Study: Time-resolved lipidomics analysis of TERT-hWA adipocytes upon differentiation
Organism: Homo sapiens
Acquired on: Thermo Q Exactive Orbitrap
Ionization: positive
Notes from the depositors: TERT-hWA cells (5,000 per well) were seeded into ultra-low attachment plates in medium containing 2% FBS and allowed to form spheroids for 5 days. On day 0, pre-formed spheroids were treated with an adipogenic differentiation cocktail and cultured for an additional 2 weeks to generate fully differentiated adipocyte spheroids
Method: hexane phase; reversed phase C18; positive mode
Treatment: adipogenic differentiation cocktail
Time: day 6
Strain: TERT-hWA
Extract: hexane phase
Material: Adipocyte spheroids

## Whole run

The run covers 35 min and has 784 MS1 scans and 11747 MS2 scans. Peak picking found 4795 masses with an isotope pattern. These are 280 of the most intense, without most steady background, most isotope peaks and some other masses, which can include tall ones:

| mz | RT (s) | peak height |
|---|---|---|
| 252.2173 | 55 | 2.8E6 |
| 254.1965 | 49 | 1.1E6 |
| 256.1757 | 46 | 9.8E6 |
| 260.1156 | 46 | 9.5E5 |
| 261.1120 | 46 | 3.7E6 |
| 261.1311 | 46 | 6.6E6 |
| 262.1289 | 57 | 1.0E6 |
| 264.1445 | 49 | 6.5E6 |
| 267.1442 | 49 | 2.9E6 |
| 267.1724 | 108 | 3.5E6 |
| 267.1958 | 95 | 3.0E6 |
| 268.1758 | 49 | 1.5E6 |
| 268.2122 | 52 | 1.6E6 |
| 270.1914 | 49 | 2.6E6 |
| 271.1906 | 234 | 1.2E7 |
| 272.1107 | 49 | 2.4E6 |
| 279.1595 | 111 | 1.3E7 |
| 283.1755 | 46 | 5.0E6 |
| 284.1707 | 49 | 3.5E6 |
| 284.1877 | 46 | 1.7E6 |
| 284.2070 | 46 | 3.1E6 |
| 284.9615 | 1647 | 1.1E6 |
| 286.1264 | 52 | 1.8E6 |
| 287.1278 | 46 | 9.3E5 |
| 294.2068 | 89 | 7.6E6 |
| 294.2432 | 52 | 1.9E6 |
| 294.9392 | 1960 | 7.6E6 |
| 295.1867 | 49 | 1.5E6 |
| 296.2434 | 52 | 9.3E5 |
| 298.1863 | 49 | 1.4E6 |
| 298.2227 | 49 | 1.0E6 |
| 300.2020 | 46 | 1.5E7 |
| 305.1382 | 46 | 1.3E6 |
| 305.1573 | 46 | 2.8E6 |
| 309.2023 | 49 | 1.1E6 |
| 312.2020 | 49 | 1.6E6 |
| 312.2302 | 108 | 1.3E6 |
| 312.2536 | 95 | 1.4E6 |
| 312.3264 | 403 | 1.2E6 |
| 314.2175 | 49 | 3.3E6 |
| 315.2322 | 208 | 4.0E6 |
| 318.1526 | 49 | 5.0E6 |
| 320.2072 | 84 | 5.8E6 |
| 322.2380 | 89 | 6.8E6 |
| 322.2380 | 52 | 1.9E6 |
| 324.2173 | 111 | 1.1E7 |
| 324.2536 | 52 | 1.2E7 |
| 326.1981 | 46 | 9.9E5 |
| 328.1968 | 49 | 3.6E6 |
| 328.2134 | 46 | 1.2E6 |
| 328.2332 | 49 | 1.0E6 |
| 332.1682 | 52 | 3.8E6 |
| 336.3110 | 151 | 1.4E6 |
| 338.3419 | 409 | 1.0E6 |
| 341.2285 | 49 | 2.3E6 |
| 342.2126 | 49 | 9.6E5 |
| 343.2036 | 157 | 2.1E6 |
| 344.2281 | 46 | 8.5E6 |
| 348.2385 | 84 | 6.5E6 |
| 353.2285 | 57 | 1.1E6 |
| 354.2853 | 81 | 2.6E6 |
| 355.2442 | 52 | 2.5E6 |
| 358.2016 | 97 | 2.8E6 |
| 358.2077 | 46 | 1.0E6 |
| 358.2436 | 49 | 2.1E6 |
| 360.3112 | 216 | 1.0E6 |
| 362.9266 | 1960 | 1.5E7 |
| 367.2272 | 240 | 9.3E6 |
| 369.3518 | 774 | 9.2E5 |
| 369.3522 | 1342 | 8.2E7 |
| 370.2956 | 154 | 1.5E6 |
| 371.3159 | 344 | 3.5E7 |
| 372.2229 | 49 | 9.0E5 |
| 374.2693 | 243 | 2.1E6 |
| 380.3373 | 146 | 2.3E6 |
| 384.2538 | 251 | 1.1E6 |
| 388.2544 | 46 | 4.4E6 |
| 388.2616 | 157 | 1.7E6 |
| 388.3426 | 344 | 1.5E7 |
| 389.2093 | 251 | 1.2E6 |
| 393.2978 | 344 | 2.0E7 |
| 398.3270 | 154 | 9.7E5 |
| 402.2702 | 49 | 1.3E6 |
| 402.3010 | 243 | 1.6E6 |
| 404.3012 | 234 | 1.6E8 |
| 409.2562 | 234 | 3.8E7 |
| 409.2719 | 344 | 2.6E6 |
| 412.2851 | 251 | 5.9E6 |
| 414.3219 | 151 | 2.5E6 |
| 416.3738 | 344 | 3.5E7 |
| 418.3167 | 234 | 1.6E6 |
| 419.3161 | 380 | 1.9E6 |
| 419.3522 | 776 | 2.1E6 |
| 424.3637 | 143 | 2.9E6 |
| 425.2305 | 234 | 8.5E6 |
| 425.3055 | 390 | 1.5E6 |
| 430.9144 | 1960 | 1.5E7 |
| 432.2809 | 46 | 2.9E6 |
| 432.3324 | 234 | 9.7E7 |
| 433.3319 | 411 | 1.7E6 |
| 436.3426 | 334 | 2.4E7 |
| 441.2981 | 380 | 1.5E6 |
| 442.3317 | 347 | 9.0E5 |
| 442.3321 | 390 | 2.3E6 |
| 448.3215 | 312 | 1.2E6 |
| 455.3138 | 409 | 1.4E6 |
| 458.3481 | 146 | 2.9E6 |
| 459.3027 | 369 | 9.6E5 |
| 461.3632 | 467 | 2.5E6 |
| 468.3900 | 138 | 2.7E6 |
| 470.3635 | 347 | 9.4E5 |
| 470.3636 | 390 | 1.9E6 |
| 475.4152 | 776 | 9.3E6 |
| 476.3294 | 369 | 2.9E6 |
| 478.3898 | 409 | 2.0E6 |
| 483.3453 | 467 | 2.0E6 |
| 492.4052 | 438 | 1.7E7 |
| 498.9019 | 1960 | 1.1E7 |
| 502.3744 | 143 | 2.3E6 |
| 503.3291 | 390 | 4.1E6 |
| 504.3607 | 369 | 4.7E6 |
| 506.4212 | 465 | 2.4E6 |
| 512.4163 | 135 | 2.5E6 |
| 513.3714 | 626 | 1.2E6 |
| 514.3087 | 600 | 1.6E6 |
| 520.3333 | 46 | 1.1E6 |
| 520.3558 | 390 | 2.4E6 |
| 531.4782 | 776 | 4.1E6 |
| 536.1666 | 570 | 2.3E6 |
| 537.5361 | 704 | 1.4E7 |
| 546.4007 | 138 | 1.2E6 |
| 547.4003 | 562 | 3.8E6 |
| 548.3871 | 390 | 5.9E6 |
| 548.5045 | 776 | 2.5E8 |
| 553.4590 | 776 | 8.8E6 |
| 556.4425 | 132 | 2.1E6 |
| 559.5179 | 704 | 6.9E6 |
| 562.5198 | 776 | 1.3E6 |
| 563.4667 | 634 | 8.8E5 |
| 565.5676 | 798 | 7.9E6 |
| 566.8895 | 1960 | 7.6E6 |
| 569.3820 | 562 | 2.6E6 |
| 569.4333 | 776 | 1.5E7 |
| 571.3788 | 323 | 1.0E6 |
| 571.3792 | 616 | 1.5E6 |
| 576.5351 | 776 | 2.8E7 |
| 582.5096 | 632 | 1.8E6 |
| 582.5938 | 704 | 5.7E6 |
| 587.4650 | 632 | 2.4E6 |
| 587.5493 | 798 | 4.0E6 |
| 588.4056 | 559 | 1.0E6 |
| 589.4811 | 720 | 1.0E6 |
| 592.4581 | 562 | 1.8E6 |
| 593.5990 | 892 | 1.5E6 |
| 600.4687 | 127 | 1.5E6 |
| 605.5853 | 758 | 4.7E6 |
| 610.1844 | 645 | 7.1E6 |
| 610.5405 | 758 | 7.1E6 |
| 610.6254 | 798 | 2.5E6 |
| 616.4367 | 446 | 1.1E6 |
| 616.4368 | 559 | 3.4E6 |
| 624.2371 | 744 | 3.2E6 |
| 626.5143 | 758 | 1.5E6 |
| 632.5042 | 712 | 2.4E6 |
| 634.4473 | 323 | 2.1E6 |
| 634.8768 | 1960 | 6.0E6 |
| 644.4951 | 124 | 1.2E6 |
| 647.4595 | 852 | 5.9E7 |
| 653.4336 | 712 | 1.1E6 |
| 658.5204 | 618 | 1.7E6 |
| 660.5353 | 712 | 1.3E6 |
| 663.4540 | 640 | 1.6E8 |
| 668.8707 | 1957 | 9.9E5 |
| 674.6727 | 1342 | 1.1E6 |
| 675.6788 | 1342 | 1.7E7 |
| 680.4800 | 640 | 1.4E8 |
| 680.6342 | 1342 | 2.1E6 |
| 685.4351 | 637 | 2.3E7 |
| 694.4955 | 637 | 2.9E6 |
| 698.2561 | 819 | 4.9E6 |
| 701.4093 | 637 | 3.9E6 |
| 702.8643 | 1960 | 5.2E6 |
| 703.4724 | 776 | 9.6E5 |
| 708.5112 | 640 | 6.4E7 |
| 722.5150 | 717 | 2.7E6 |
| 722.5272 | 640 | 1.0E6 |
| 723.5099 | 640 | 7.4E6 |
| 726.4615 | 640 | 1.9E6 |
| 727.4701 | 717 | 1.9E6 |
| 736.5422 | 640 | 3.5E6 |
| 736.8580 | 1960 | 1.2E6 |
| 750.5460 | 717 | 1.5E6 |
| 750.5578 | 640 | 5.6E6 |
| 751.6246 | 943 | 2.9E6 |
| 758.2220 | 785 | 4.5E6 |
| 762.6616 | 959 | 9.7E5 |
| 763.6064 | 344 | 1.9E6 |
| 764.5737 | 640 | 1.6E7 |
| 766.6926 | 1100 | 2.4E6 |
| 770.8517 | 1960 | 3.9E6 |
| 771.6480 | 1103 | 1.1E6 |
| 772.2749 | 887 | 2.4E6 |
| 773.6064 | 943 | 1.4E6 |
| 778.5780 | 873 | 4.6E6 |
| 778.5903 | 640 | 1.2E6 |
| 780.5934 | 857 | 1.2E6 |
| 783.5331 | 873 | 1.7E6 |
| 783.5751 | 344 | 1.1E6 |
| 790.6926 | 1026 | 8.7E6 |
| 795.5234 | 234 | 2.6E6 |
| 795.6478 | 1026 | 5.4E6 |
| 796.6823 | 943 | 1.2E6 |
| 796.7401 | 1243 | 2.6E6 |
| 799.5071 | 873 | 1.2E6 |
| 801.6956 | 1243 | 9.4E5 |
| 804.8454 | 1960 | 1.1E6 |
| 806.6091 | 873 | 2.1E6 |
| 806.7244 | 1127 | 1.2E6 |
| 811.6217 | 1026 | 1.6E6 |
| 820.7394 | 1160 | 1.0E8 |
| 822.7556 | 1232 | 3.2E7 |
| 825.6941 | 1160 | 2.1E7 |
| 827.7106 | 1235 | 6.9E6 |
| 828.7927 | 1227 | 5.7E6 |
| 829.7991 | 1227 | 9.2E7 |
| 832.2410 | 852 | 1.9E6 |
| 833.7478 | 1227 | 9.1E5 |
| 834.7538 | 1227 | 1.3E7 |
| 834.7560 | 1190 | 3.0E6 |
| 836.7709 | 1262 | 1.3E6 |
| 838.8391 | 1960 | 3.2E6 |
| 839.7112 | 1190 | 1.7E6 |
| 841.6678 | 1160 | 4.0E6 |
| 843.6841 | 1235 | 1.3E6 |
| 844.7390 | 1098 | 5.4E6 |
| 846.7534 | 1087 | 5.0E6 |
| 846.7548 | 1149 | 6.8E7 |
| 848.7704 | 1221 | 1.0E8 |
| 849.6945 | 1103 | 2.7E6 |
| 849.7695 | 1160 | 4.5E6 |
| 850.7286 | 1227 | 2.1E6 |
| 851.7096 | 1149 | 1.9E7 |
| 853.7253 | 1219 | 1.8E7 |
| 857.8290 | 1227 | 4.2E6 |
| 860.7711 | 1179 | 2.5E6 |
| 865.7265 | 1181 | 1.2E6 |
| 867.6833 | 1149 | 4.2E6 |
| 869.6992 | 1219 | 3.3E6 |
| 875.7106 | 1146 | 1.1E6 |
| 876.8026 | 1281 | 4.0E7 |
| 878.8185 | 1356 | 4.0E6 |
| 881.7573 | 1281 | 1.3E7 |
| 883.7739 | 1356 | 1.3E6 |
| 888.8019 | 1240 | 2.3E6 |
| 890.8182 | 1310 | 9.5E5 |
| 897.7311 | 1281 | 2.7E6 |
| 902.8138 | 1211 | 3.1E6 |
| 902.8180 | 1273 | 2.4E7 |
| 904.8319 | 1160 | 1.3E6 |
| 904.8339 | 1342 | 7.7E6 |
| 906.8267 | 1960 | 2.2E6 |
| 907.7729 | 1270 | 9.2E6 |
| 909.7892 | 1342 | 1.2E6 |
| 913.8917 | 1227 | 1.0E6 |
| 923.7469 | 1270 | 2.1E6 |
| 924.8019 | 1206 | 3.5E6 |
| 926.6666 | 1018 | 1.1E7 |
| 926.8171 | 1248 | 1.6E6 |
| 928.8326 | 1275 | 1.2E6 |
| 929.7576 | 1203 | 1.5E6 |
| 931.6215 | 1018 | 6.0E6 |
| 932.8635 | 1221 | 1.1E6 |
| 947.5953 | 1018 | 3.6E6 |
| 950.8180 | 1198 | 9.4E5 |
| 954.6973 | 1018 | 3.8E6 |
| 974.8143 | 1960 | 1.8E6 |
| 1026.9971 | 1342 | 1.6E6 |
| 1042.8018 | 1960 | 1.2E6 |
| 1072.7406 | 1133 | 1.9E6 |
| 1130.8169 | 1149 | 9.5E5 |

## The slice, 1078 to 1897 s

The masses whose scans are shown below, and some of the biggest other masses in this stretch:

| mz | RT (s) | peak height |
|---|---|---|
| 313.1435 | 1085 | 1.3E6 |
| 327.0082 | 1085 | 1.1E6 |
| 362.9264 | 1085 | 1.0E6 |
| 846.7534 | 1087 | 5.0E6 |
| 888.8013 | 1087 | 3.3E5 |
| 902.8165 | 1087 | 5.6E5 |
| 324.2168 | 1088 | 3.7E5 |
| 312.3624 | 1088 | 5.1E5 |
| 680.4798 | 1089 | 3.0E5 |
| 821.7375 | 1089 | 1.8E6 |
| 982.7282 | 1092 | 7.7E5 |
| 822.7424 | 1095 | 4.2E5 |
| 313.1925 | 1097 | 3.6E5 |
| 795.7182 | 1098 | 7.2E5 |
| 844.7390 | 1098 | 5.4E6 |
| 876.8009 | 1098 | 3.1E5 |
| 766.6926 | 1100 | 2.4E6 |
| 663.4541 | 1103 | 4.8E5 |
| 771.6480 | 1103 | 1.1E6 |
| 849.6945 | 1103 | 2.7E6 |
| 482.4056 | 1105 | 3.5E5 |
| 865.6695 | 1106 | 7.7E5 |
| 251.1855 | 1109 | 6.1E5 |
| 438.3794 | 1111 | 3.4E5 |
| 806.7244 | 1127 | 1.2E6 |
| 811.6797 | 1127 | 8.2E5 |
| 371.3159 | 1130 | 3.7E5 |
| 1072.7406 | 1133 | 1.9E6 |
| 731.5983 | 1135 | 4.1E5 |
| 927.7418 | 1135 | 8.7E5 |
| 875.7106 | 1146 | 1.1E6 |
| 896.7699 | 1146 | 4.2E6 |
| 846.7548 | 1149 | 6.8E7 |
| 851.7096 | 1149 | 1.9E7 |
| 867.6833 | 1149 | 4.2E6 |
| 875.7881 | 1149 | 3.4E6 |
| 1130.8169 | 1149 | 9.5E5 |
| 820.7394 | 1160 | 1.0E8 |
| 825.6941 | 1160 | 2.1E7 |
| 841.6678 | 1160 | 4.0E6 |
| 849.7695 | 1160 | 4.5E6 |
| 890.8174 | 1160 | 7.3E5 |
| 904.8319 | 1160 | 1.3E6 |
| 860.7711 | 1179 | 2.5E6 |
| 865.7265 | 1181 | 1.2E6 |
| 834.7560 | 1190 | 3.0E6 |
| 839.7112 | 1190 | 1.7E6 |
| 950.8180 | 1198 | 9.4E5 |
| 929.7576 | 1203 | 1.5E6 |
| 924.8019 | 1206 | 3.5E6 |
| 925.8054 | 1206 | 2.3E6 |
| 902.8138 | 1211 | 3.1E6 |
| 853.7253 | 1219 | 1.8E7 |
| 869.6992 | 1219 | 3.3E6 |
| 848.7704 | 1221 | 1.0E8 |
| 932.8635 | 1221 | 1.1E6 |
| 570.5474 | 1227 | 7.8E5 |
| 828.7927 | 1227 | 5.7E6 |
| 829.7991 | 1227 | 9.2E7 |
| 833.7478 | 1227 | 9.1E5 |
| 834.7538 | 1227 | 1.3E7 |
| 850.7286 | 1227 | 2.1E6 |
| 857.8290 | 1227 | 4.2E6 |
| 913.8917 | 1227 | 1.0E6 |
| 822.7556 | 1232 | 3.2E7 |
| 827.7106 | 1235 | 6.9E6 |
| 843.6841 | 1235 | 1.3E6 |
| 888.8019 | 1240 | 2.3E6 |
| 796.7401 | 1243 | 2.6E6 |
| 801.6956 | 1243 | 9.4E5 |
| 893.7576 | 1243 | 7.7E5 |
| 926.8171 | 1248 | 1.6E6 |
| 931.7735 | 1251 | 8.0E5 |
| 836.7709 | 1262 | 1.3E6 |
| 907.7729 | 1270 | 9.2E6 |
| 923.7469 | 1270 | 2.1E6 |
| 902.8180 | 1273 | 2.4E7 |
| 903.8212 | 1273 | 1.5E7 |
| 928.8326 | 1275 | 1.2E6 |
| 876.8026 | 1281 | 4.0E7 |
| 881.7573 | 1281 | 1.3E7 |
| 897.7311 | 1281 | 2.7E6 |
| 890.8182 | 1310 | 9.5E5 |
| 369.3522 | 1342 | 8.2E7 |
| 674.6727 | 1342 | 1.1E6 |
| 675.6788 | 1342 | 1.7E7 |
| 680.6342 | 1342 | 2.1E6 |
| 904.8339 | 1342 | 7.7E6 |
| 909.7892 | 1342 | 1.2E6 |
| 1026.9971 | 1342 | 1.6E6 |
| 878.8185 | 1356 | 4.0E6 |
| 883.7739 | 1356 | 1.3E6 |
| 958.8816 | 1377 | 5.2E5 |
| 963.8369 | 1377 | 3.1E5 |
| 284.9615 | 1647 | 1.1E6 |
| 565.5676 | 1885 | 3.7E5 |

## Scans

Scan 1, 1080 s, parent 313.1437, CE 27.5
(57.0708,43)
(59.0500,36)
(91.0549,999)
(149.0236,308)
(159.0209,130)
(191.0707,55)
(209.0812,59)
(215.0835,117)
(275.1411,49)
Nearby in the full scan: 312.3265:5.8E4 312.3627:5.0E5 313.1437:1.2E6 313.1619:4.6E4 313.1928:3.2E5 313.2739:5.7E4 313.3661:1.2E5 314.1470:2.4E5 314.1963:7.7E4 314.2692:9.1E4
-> Likely Benzyl butyl phthalate, CCCCOC(=O)c1ccccc1C(=O)OCc1ccccc1 or a close isomer (C19H20O4, [M+H]+). Class: Benzene and substituted derivatives.
Peaks: 57.0708: C4H9+ | 91.0549: C7H7+ | 149.0236: C8H5O3+ loss of C11H16O | 191.0707: C11H11O3+ loss of C8H10O | 209.0812: C11H13O4+ loss of C8H8

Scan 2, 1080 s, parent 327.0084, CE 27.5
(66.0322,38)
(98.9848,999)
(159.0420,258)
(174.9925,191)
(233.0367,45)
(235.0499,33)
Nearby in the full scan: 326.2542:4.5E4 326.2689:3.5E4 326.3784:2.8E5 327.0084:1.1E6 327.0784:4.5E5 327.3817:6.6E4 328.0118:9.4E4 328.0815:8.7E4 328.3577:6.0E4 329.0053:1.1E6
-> Tentative composition C9H19Cl3O4P+.

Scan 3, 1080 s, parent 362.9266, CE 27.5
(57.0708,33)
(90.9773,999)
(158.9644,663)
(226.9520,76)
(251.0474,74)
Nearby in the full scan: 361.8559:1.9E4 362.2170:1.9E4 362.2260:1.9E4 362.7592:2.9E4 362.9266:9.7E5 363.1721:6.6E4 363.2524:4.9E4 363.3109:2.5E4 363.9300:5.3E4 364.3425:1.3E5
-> Reads as salt cluster ion.

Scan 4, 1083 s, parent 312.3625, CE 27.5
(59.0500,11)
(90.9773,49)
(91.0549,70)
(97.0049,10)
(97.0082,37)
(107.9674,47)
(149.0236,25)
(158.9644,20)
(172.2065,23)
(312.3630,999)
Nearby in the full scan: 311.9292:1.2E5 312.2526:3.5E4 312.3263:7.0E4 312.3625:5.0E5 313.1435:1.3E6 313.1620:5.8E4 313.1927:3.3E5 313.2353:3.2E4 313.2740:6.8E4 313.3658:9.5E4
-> Low-mass fragments fit 172.2065 C11H26N+, 91.0549 C7H7+. Often a marker: 91.0549 (benzyl or tropylium); isomers are possible. No formula scored well. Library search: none.

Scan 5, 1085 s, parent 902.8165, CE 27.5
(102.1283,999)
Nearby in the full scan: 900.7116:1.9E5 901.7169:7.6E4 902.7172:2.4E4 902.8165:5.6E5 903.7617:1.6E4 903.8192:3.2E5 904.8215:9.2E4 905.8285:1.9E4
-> Tentative composition C57H108NO6+. A better scan would help confirm this.

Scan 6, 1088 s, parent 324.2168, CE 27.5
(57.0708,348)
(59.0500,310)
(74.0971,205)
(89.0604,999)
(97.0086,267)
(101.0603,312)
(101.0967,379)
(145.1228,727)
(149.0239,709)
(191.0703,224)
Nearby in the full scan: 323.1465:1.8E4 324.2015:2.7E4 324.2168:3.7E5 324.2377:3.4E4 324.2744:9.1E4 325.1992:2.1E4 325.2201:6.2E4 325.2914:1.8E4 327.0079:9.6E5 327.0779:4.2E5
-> Tentative composition C18H30NO4+.
Peaks: 57.0708: C4H9+ | 59.0500: C3H7O+ | 101.0603: C5H9O2+ | 101.0967: C6H13O+ | 145.1228: C8H17O2+ loss of C10H13NO2 | 149.0239: C8H5O3+

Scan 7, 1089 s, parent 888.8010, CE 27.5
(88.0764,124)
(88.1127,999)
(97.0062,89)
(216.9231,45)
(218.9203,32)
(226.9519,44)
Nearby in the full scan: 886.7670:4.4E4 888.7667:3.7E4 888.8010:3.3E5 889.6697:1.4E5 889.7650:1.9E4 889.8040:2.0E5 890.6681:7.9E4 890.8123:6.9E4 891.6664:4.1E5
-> Low-mass fragments fit 88.1127 C5H14N+, 88.0764 C4H10NO+. No formula scored well. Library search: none.

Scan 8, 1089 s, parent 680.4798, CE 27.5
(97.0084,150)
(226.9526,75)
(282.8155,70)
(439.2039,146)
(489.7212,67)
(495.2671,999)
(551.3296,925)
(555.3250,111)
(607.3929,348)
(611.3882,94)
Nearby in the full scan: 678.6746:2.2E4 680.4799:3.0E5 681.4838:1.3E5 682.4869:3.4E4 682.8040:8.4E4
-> Tentatively Tris(2,4-di-tert-butylphenyl)phosphate, CC(C)(C)c1ccc(OP(=O)(Oc2ccc(C(C)(C)C)cc2C(C)(C)C)Oc2ccc(C(C)(C)C)cc2C(C)(C)C)c(C(C)(C)C)c1 (C42H63O4P, [M+NH4]+). Class: Organic phosphoric acids and derivatives.
Chance of each structure for C42H63O4P [M+NH4]+: Tris(2,4-di-tert-butylphenyl)phosphate, CC(C)(C)c1ccc(OP(=O)(Oc2ccc(C(C)(C)C)cc2C(C)(C)C)Oc2ccc(C(C)(C)C)cc2C(C)(C)C)c(C(C)(C)C)c1, p=0.62 | other, p=0.38
Peaks: 439.2039: C26H32O4P+ | 495.2671: C30H40O4P+ loss of C12H27N | 551.3296: C34H48O4P+ loss of C8H19N | 607.3929: C38H56O4P+ loss of C4H11N

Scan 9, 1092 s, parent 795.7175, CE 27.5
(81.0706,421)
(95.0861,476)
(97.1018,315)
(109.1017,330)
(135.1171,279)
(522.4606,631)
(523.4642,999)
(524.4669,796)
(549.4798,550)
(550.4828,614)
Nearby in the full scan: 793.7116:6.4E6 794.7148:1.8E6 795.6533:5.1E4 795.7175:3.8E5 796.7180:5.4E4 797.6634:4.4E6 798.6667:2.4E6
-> The ion is C48H95N2O6+. This ion alone may not settle the call.
Peaks: 81.0706: C6H9+ | 95.0861: C7H11+ | 97.1018: C7H13+ | 109.1017: C8H13+ | 135.1171: C10H15+

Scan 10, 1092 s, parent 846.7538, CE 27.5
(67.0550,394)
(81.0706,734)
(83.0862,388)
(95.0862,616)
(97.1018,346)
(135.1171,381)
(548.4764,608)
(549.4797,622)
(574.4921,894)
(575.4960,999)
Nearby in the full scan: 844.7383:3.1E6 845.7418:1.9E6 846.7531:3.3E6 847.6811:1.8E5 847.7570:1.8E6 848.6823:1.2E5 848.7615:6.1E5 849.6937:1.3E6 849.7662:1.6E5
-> The ion is C53H100NO6+. Class: Glycerolipids.
Peaks: 67.0550: C5H7+ | 81.0706: C6H9+ | 83.0862: C6H11+ | 95.0862: C7H11+ | 97.1018: C7H13+ | 135.1171: C10H15+

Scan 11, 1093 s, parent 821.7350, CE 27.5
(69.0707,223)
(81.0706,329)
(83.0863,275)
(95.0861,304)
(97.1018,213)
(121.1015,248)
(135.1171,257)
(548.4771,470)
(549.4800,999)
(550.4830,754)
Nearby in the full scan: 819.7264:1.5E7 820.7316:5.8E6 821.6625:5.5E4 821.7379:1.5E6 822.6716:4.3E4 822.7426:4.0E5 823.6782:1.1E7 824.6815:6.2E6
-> The ion is C50H97N2O6+. This ion alone may not settle the call.
Peaks: 69.0707: C5H9+ | 81.0706: C6H9+ | 83.0863: C6H11+ | 95.0861: C7H11+ | 97.1018: C7H13+ | 121.1015: C9H13+ | 135.1171: C10H15+

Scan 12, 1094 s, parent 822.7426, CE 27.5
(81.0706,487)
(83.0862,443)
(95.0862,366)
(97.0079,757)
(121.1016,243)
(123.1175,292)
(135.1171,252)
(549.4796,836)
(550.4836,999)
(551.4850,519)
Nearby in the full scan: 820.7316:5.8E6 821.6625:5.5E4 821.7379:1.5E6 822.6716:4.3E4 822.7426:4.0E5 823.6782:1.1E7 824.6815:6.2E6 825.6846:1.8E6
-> Low-mass fragments fit 135.1171 C10H15+, 123.1175 C9H15+, 121.1016 C9H13+, 95.0862 C7H11+, 83.0862 C6H11+, 81.0706 C6H9+. No formula scored well. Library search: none.

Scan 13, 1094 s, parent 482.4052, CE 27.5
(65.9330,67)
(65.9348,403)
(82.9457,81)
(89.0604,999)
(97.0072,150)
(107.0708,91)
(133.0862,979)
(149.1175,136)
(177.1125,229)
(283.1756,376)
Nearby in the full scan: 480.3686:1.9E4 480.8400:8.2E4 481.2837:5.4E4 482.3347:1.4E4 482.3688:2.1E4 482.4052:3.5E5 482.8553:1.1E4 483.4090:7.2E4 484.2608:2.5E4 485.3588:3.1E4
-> Likely formula C25H52O7 ([M+NH4]+, ion C25H56NO7+). Class: Organooxygen compounds.
Chance of each structure for C25H52O7 [M+NH4]+: CCCCCCCCCCCCCOCCOCCOCCOCCOCCOCCO, p=0.27 | CCCCCCCCCCCC(C)OCCOCCOCCOCCOCCOCCO (in silico), p=0.08 | other, p=0.65
Peaks: 107.0708: C4H11O3+ | 149.1175: C7H17O3+ | 283.1756: C12H27O7+ loss of C13H29N

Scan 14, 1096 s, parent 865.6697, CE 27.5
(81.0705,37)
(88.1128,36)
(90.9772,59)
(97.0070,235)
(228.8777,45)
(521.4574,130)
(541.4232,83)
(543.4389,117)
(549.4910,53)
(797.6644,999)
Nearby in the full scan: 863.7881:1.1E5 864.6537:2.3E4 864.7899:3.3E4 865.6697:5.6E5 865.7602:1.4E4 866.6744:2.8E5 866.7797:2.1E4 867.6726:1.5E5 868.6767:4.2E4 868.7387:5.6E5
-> The ion is C53H94KO6+. This ion alone may not settle the call.

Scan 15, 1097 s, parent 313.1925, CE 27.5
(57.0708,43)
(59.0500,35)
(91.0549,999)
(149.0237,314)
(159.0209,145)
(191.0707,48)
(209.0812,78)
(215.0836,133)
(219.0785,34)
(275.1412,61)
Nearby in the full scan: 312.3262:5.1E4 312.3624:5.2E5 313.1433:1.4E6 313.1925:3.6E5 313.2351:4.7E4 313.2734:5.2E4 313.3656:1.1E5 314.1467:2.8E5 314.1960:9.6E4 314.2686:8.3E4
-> Low-mass fragments fit 91.0549 C7H7+. Often a marker: 91.0549 (benzyl or tropylium); isomers are possible. No formula scored well. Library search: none. The spectrum may be mixed.

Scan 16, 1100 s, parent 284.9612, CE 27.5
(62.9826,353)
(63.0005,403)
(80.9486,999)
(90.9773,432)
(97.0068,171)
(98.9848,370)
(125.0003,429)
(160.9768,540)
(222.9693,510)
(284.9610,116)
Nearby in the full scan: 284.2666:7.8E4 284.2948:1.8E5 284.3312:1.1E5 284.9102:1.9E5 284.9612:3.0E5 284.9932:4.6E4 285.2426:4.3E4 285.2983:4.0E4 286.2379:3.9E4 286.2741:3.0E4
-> Best structure, with high confidence: Tris(2-chloroethyl) phosphate, O=P(OCCCl)(OCCCl)OCCCl (C6H12Cl3O4P, [M+H]+). The spectrum may be mixed.

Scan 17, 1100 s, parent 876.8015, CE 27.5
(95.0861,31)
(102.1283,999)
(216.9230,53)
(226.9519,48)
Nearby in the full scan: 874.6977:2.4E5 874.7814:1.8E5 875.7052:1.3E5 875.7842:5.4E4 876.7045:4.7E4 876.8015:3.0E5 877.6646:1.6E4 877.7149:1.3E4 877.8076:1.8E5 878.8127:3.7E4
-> The ion is C55H106NO6+. Class: Glycerolipids. A better scan would help confirm this.

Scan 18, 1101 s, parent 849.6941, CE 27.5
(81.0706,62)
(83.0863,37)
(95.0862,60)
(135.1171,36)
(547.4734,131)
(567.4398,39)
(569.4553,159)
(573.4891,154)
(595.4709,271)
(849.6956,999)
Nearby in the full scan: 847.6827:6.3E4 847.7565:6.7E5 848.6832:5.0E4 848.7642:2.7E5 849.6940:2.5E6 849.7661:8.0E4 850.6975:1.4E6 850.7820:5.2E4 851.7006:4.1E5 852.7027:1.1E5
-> Tentative composition C53H94NaO6+.
Peaks: 81.0706: C6H9+ | 83.0863: C6H11+ | 95.0862: C7H11+ | 135.1171: C10H15+ | 567.4398: C35H60NaO4+ | 569.4553: C35H62NaO4+ | 595.4709: C37H64NaO4+ | 849.6956: C53H94NaO6+ precursor

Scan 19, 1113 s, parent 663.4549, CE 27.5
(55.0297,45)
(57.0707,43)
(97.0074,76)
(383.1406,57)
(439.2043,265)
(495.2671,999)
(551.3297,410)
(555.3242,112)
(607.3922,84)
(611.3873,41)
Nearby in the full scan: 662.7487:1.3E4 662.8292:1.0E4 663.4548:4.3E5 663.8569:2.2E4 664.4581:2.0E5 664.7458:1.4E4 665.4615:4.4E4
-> C42H63O4P, seen as [M+H]+. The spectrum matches Tris(2,4-di-tert-butylphenyl)phosphate, CC(C)(C)c1ccc(OP(=O)(Oc2ccc(C(C)(C)C)cc2C(C)(C)C)Oc2ccc(C(C)(C)C)cc2C(C)(C)C)c(C(C)(C)C)c1 (MSI level 2). A positional isomer or stereoisomer could give the same spectrum. (Organic acids and derivatives > Organic phosphoric acids and derivatives).
Peaks: 439.2043: C26H32O4P+ | 495.2671: C30H40O4P+ loss of C12H24 | 551.3297: C34H48O4P+ loss of C8H16 | 607.3922: C38H56O4P+ loss of C4H8

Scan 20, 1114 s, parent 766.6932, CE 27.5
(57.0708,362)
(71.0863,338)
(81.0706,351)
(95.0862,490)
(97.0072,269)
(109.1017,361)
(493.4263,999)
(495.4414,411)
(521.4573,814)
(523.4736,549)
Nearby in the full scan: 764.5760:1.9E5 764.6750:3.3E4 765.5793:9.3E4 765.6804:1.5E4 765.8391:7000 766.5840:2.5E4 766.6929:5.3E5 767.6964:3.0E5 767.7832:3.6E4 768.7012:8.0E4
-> The ion is C47H92NO6+. Class: Glycerolipids.
Peaks: 57.0708: C4H9+ | 71.0863: C5H11+ | 81.0706: C6H9+ | 95.0862: C7H11+ | 109.1017: C8H13+ | 493.4263: C31H57O4+ | 495.4414: C31H59O4+ | 521.4573: C33H61O4+ | 523.4736: C33H63O4+

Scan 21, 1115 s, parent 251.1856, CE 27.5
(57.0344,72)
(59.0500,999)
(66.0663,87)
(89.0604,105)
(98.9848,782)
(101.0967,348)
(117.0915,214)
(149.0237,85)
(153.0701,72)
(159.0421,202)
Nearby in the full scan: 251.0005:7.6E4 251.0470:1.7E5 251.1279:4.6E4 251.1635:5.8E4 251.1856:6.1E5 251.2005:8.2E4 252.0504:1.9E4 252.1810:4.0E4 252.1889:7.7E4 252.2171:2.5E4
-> Likely formula C12H26O5 ([M+H]+, ion C12H27O5+). Class: Organooxygen compounds.
Chance of each structure for C12H26O5 [M+H]+: Tetrapropylene glycol, CC(O)COC(C)COC(C)COC(C)CO, p=0.31 | 1-[2-[2-(2-hydroxypropoxy)propoxy]propoxy]propan-2-ol, CC(O)COCC(C)OCC(C)OCC(C)O, p=0.06 | 3-[3-[3-(3-hydroxypropoxy)propoxy]propoxy]propan-1-ol, OCCCOCCCOCCCOCCCO, p=0.05 | CC(O)COC(C)COCC(C)OCC(C)O, p=0.03 | other, p=0.55
Peaks: 57.0344: C3H5O+ | 59.0500: C3H7O+ loss of C9H20O4 | 89.0604: C4H9O2+ loss of C8H18O3 | 101.0967: C6H13O+ loss of C6H14O4 | 117.0915: C6H13O2+ loss of C6H14O3

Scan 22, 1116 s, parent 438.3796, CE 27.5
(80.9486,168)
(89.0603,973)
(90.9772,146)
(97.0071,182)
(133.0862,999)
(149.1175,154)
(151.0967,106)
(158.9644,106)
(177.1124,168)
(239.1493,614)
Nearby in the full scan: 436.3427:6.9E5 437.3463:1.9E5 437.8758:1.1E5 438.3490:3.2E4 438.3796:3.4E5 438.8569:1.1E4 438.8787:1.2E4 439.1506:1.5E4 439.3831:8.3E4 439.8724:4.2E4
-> Likely formula C23H48O6 ([M+NH4]+, ion C23H52NO6+). Class: Organooxygen compounds.
Peaks: 149.1175: C7H17O3+ | 151.0967: C6H15O4+ | 239.1493: C10H23O6+ loss of C13H29N

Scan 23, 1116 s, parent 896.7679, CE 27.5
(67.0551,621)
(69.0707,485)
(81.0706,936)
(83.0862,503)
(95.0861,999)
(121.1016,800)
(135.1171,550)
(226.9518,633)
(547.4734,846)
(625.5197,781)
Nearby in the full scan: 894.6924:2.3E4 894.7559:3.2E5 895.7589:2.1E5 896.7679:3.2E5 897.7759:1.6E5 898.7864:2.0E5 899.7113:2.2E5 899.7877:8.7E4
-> [M+NH4]+ of TG 54:6, C57H98O6 (rule-based lipid annotation). Sum composition; the individual chains are not resolved.
Peaks: 67.0551: C5H7+ | 69.0707: C5H9+ | 81.0706: C6H9+ | 83.0862: C6H11+ | 95.0861: C7H11+ | 121.1016: C9H13+ | 135.1171: C10H15+ | 547.4734: C35H63O4+

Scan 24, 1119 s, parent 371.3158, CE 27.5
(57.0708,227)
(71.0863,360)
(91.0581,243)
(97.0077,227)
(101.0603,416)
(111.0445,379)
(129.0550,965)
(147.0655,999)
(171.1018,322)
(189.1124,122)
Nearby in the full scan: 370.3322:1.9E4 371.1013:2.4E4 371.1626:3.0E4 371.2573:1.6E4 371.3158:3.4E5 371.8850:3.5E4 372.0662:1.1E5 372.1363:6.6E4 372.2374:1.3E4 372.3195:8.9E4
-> Level 3: C22H42O4 | [M+H]+ | Di(2-ethylhexyl) adipate or isomer | CCCCC(CC)COC(=O)CCCCC(=O)OCC(CC)CCCC. (Lipids and lipid-like molecules > Fatty Acyls).
Peaks: 57.0708: C4H9+ | 71.0863: C5H11+ | 101.0603: C5H9O2+ | 111.0445: C6H7O2+ | 129.0550: C6H9O3+ | 147.0655: C6H11O4+

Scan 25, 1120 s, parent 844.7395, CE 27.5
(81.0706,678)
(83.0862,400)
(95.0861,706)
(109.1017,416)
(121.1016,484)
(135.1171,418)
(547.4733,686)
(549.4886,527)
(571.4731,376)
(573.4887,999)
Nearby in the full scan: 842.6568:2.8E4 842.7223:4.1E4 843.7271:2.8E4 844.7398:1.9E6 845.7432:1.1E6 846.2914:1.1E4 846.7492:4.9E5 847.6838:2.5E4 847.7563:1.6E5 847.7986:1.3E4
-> This mass peaks at the same time as that of scan 18, and together they fit one molecule, C53H94O6, as [M+Na]+ there and [M+NH4]+ here. triacylglycerol; TG 50:4; C53H94O6; [M+NH4]+. Only the total of carbons and double bonds is known.
Peaks: 81.0706: C6H9+ | 83.0862: C6H11+ | 95.0861: C7H11+ | 109.1017: C8H13+ | 121.1016: C9H13+ | 135.1171: C10H15+ | 547.4733: C35H63O4+ | 549.4886: C35H65O4+ | 571.4731: C37H63O4+ | 573.4887: C37H65O4+

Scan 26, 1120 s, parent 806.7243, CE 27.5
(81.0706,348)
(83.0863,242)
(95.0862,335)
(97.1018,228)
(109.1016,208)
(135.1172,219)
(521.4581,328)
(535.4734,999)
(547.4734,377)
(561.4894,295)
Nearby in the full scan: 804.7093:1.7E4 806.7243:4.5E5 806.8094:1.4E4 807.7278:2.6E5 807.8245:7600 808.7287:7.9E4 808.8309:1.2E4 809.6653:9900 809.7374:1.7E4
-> Lipid: TG 47:2 (C50H92O6, [M+NH4]+).
Peaks: 81.0706: C6H9+ | 83.0863: C6H11+ | 95.0862: C7H11+ | 97.1018: C7H13+ | 109.1016: C8H13+ | 135.1172: C10H15+ | 521.4581: C33H61O4+ | 535.4734: C34H63O4+ | 547.4734: C35H63O4+ | 561.4894: C36H65O4+

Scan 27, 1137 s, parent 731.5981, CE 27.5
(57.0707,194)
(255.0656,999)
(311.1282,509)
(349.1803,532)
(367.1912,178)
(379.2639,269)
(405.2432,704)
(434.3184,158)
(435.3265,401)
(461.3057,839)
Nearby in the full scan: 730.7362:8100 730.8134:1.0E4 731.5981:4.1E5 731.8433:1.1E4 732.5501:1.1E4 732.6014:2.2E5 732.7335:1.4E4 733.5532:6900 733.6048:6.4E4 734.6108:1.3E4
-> No formula scored well. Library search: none.

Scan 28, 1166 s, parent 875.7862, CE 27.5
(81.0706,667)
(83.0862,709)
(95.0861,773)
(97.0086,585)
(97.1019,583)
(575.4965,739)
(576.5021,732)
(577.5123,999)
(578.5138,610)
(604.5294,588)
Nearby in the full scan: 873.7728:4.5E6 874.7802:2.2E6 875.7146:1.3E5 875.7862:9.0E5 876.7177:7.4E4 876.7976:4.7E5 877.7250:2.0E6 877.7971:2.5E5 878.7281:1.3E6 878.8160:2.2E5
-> Low-mass fragments fit 97.1019 C7H13+, 95.0861 C7H11+, 83.0862 C6H11+, 81.0706 C6H9+. No formula scored well. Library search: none.

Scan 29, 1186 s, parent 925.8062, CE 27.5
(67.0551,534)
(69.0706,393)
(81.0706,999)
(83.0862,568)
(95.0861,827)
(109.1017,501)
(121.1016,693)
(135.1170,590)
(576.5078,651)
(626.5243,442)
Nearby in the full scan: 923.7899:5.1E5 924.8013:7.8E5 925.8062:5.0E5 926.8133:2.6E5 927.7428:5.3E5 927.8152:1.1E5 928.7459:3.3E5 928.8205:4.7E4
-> Tentative composition C59H106NO6+.

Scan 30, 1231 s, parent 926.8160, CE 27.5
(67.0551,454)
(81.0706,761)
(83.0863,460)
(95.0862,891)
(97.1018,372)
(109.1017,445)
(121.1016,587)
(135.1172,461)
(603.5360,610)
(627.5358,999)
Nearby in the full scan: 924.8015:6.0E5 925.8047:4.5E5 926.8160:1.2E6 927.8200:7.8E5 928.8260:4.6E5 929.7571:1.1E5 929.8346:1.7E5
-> triacylglycerol; TG 56:5; C59H104O6; [M+NH4]+. Only the total of carbons and double bonds is known.
Peaks: 67.0551: C5H7+ | 81.0706: C6H9+ | 83.0863: C6H11+ | 95.0862: C7H11+ | 97.1018: C7H13+ | 109.1017: C8H13+ | 121.1016: C9H13+ | 135.1172: C10H15+ | 603.5360: C39H71O4+ | 627.5358: C41H71O4+

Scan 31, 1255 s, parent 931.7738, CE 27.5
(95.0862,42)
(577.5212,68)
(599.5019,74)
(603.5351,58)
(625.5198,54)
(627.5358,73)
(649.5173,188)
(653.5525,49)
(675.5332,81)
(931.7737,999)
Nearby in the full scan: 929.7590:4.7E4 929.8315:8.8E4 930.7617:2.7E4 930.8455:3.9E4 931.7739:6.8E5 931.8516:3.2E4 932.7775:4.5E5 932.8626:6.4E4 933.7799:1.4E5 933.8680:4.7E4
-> This mass peaks at the same time as that of scan 30, and together they fit one molecule, C59H104O6, as [M+NH4]+ there and [M+Na]+ here. That would make the ion C59H104NaO6+.
Peaks: 95.0862: C7H11+ | 599.5019: C37H68NaO4+ | 603.5351: C37H72NaO4+ | 675.5332: C43H72NaO4+ | 931.7737: C59H104NaO6+ precursor

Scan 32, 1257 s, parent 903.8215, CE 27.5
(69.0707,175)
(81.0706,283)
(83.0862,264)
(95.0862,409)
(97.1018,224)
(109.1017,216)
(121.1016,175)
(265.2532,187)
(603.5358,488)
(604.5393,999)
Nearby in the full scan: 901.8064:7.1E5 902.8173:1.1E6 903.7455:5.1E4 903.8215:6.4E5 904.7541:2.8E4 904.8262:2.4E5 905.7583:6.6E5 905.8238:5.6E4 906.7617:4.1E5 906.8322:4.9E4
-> The ion is C57H108NO6+. Class: Glycerolipids. The selected precursor is its M+1 isotope peak.

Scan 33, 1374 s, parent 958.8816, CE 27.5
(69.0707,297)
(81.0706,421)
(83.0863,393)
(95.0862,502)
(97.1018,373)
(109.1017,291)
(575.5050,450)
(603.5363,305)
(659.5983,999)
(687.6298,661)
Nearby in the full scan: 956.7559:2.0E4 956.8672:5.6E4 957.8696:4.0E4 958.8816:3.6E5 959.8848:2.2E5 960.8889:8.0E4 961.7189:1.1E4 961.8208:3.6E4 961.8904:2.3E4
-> Lipid: TG 58:3 (C61H112O6, [M+NH4]+). Sum composition; the individual chains are not resolved.
Peaks: 69.0707: C5H9+ | 81.0706: C6H9+ | 83.0863: C6H11+ | 95.0862: C7H11+ | 97.1018: C7H13+ | 109.1017: C8H13+ | 575.5050: C37H67O4+ | 603.5363: C39H71O4+ | 659.5983: C43H79O4+ | 687.6298: C45H83O4+

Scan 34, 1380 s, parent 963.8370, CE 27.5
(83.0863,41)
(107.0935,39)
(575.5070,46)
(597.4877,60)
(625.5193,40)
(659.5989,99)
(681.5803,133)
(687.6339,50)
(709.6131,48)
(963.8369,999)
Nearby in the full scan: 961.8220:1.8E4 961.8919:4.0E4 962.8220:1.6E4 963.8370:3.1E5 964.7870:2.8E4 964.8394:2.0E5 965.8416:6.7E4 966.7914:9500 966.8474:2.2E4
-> Appears at about the same time as scan 33, and together they fit one molecule, C61H112O6, as [M+NH4]+ there and [M+Na]+ here. So this ion is probably C61H112NaO6+.
Peaks: 83.0863: C6H11+ | 575.5070: C37H67O4+ | 597.4877: C37H66NaO4+ | 625.5193: C39H70NaO4+ | 681.5803: C43H78NaO4+ | 687.6339: C45H83O4+ | 709.6131: C45H82NaO4+ | 963.8369: C61H112NaO6+ precursor

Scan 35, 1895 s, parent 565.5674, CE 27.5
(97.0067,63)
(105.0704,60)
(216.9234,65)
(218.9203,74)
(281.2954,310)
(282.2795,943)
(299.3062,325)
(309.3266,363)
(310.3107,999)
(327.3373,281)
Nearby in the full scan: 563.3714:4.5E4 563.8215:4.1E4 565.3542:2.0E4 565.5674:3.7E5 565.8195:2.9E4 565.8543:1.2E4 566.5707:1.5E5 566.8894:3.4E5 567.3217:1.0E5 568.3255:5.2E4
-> The ion is C36H73N2O2+.

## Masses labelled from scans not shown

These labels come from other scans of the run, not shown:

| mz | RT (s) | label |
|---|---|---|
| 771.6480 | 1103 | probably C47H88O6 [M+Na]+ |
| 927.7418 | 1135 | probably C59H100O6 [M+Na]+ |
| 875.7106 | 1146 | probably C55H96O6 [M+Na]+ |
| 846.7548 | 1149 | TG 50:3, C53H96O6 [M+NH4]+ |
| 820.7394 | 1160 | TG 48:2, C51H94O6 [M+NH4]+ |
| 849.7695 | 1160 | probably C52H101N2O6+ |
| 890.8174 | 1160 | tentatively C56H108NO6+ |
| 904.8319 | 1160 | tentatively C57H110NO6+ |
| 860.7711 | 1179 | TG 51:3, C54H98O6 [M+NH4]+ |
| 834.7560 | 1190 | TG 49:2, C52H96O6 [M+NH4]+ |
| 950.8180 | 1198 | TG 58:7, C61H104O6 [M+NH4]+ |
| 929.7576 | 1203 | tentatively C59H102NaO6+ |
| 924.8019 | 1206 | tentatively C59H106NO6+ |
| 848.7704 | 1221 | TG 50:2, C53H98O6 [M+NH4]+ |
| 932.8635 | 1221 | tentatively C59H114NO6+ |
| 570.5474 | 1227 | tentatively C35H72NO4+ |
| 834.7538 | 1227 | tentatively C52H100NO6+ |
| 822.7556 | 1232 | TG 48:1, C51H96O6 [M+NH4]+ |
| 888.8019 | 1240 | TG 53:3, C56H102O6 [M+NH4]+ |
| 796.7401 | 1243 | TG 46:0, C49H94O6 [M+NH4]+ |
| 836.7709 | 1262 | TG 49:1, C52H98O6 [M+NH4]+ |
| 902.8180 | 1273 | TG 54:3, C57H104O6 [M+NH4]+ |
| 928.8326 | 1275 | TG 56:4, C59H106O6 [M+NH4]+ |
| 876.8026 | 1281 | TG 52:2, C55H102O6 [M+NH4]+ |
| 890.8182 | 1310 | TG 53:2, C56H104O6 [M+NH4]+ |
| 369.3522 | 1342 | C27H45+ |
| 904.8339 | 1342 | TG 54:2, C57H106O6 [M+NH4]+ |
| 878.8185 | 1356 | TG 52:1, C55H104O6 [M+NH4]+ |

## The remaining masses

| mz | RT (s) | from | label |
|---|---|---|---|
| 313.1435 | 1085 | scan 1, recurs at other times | likely Benzyl butyl phthalate or an isomer, C19H20O4 [M+H]+, usually a lab contaminant (perhaps background, or a peak's tail) |
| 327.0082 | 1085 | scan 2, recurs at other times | tentatively C9H19Cl3O4P+ (perhaps background, or a peak's tail) |
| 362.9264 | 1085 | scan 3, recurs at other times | probably a salt cluster ion (perhaps background, or a peak's tail) |
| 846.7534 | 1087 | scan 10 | C53H100NO6+ |
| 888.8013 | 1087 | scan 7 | unlabelled |
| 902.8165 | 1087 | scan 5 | tentatively C57H108NO6+ |
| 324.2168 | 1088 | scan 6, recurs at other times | tentatively C18H30NO4+ (perhaps background, or a peak's tail) |
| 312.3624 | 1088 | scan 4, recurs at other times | unlabelled (perhaps background, or a peak's tail) |
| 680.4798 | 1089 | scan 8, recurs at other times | tentatively Tris(2,4-di-tert-butylphenyl)phosphate, C42H63O4P [M+NH4]+, usually a lab contaminant (perhaps background, or a peak's tail) |
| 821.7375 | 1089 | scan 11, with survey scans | probably an isotope peak of 818.7235, and not the ion that its scan alone suggests |
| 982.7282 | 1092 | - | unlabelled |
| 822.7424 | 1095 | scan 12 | unlabelled |
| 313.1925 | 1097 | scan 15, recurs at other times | unlabelled (perhaps background, or a peak's tail) |
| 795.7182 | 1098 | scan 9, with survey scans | probably an isotope peak of 792.7081, and not the ion that its scan alone suggests |
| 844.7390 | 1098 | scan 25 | TG 50:4, C53H94O6 [M+NH4]+ |
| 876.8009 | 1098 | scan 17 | probably C55H106NO6+ |
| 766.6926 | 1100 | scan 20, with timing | probably [M+NH4]+ of the molecule that gives 771.6480 (C47H88O6) |
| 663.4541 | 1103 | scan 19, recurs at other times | putatively Tris(2,4-di-tert-butylphenyl)phosphate, C42H63O4P [M+H]+, usually a lab contaminant (perhaps background, or a peak's tail) |
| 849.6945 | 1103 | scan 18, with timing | probably [M+Na]+ of the molecule that gives 844.7390 (TG 50:4) |
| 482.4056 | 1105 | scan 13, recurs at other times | probably C25H52O7 [M+NH4]+ (perhaps background, or a peak's tail) |
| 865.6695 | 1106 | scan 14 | probably C53H94KO6+ |
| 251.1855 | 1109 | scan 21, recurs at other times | probably C12H26O5 [M+H]+ (perhaps background, or a peak's tail) |
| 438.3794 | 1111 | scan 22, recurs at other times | probably C23H48O6 [M+NH4]+ (perhaps background, or a peak's tail) |
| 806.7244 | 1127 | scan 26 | TG 47:2, C50H92O6 [M+NH4]+ |
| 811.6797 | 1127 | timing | probably [M+Na]+ of the molecule that gives 806.7244 (TG 47:2) |
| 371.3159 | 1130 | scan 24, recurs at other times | tentatively Di(2-ethylhexyl) adipate or an isomer, C22H42O4 [M+H]+, usually a lab contaminant (perhaps background, or a peak's tail) |
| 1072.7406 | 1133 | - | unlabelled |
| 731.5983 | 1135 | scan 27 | unlabelled |
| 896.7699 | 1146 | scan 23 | TG 54:6, C57H98O6 [M+NH4]+ |
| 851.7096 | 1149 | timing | probably [M+Na]+ of the molecule that gives 846.7548 (TG 50:3) |
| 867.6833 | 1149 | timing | probably [M+K]+ of the molecule that gives 846.7548 (TG 50:3) |
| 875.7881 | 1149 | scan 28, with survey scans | probably an isotope peak of 874.7837 |
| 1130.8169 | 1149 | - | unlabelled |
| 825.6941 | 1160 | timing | probably [M+Na]+ of the molecule that gives 820.7394 (TG 48:2) |
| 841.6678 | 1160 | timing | probably [M+K]+ of the molecule that gives 820.7394 (TG 48:2) |
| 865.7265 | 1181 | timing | probably [M+Na]+ of the molecule that gives 860.7711 (TG 51:3) |
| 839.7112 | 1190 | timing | probably [M+Na]+ of the molecule that gives 834.7560 (TG 49:2) |
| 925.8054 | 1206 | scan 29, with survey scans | probably an isotope peak of 924.8019 |
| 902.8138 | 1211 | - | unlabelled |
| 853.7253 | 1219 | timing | probably [M+Na]+ of the molecule that gives 848.7704 (TG 50:2) |
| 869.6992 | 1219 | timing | probably [M+K]+ of the molecule that gives 848.7704 (TG 50:2) |
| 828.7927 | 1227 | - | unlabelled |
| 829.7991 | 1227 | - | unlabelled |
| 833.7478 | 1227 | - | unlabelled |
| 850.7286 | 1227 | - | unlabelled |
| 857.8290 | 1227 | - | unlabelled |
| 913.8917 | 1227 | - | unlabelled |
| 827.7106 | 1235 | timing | probably [M+Na]+ of the molecule that gives 822.7556 (TG 48:1) |
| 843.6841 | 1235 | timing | probably [M+K]+ of the molecule that gives 822.7556 (TG 48:1) |
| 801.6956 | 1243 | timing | probably [M+Na]+ of the molecule that gives 796.7401 (TG 46:0) |
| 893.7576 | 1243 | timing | probably [M+Na]+ of the molecule that gives 888.8019 (TG 53:3) |
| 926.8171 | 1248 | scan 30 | TG 56:5, C59H104O6 [M+NH4]+ |
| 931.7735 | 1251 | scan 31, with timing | probably [M+Na]+ of the molecule that gives 926.8171 (TG 56:5) |
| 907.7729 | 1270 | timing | probably [M+Na]+ of the molecule that gives 902.8180 (TG 54:3) |
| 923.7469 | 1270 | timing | probably [M+K]+ of the molecule that gives 902.8180 (TG 54:3) |
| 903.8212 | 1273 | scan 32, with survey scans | probably an isotope peak of 902.8180 |
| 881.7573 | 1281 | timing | probably [M+Na]+ of the molecule that gives 876.8026 (TG 52:2) |
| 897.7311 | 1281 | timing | probably [M+K]+ of the molecule that gives 876.8026 (TG 52:2) |
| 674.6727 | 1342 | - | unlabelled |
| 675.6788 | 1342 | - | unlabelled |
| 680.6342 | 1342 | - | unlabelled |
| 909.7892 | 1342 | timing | probably [M+Na]+ of the molecule that gives 904.8339 (TG 54:2) |
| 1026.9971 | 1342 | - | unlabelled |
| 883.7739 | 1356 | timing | probably [M+Na]+ of the molecule that gives 878.8185 (TG 52:1) |
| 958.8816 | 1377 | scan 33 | TG 58:3, C61H112O6 [M+NH4]+ |
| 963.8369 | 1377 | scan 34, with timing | probably [M+Na]+ of the molecule that gives 958.8816 (TG 58:3) |
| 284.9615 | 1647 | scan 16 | likely Tris(2-chloroethyl) phosphate, C6H12Cl3O4P [M+H]+ (the spectrum may be mixed), usually a lab contaminant |
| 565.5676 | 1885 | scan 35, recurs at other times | probably C36H73N2O2+ (perhaps background, or a peak's tail) |

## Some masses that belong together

- At 1098 s, 2 masses probably come from one molecule, TG 50:4 (C53H94O6): 844.7390 [M+NH4]+ and 849.6945 [M+Na]+.
- At 1103 s, 2 masses probably come from one molecule, C47H88O6: 771.6480 [M+Na]+ and 766.6926 [M+NH4]+.
- At 1127 s, 2 masses probably come from one molecule, TG 47:2 (C50H92O6): 806.7244 [M+NH4]+ and 811.6797 [M+Na]+.
- At 1149 s, 3 masses probably come from one molecule, TG 50:3 (C53H96O6): 846.7548 [M+NH4]+, 851.7096 [M+Na]+ and 867.6833 [M+K]+.
- At 1160 s, 3 masses probably come from one molecule, TG 48:2 (C51H94O6): 820.7394 [M+NH4]+, 825.6941 [M+Na]+ and 841.6678 [M+K]+.
- At 1179 s, 2 masses probably come from one molecule, TG 51:3 (C54H98O6): 860.7711 [M+NH4]+ and 865.7265 [M+Na]+.
- At 1190 s, 2 masses probably come from one molecule, TG 49:2 (C52H96O6): 834.7560 [M+NH4]+ and 839.7112 [M+Na]+.
- At 1221 s, 3 masses probably come from one molecule, TG 50:2 (C53H98O6): 848.7704 [M+NH4]+, 853.7253 [M+Na]+ and 869.6992 [M+K]+.
- At 1232 s, 3 masses probably come from one molecule, TG 48:1 (C51H96O6): 822.7556 [M+NH4]+, 827.7106 [M+Na]+ and 843.6841 [M+K]+.
- At 1240 s, 2 masses probably come from one molecule, TG 53:3 (C56H102O6): 888.8019 [M+NH4]+ and 893.7576 [M+Na]+.
- At 1243 s, 2 masses probably come from one molecule, TG 46:0 (C49H94O6): 796.7401 [M+NH4]+ and 801.6956 [M+Na]+.
- At 1248 s, 2 masses probably come from one molecule, TG 56:5 (C59H104O6): 926.8171 [M+NH4]+ and 931.7735 [M+Na]+.
- At 1273 s, 3 masses probably come from one molecule, TG 54:3 (C57H104O6): 902.8180 [M+NH4]+, 907.7729 [M+Na]+ and 923.7469 [M+K]+.
- At 1281 s, 3 masses probably come from one molecule, TG 52:2 (C55H102O6): 876.8026 [M+NH4]+, 881.7573 [M+Na]+ and 897.7311 [M+K]+.
- At 1342 s, 2 masses probably come from one molecule, TG 54:2 (C57H106O6): 904.8339 [M+NH4]+ and 909.7892 [M+Na]+.
- At 1356 s, 2 masses probably come from one molecule, TG 52:1 (C55H104O6): 878.8185 [M+NH4]+ and 883.7739 [M+Na]+.
- At 1377 s, 2 masses probably come from one molecule, TG 58:3 (C61H112O6): 958.8816 [M+NH4]+ and 963.8369 [M+Na]+.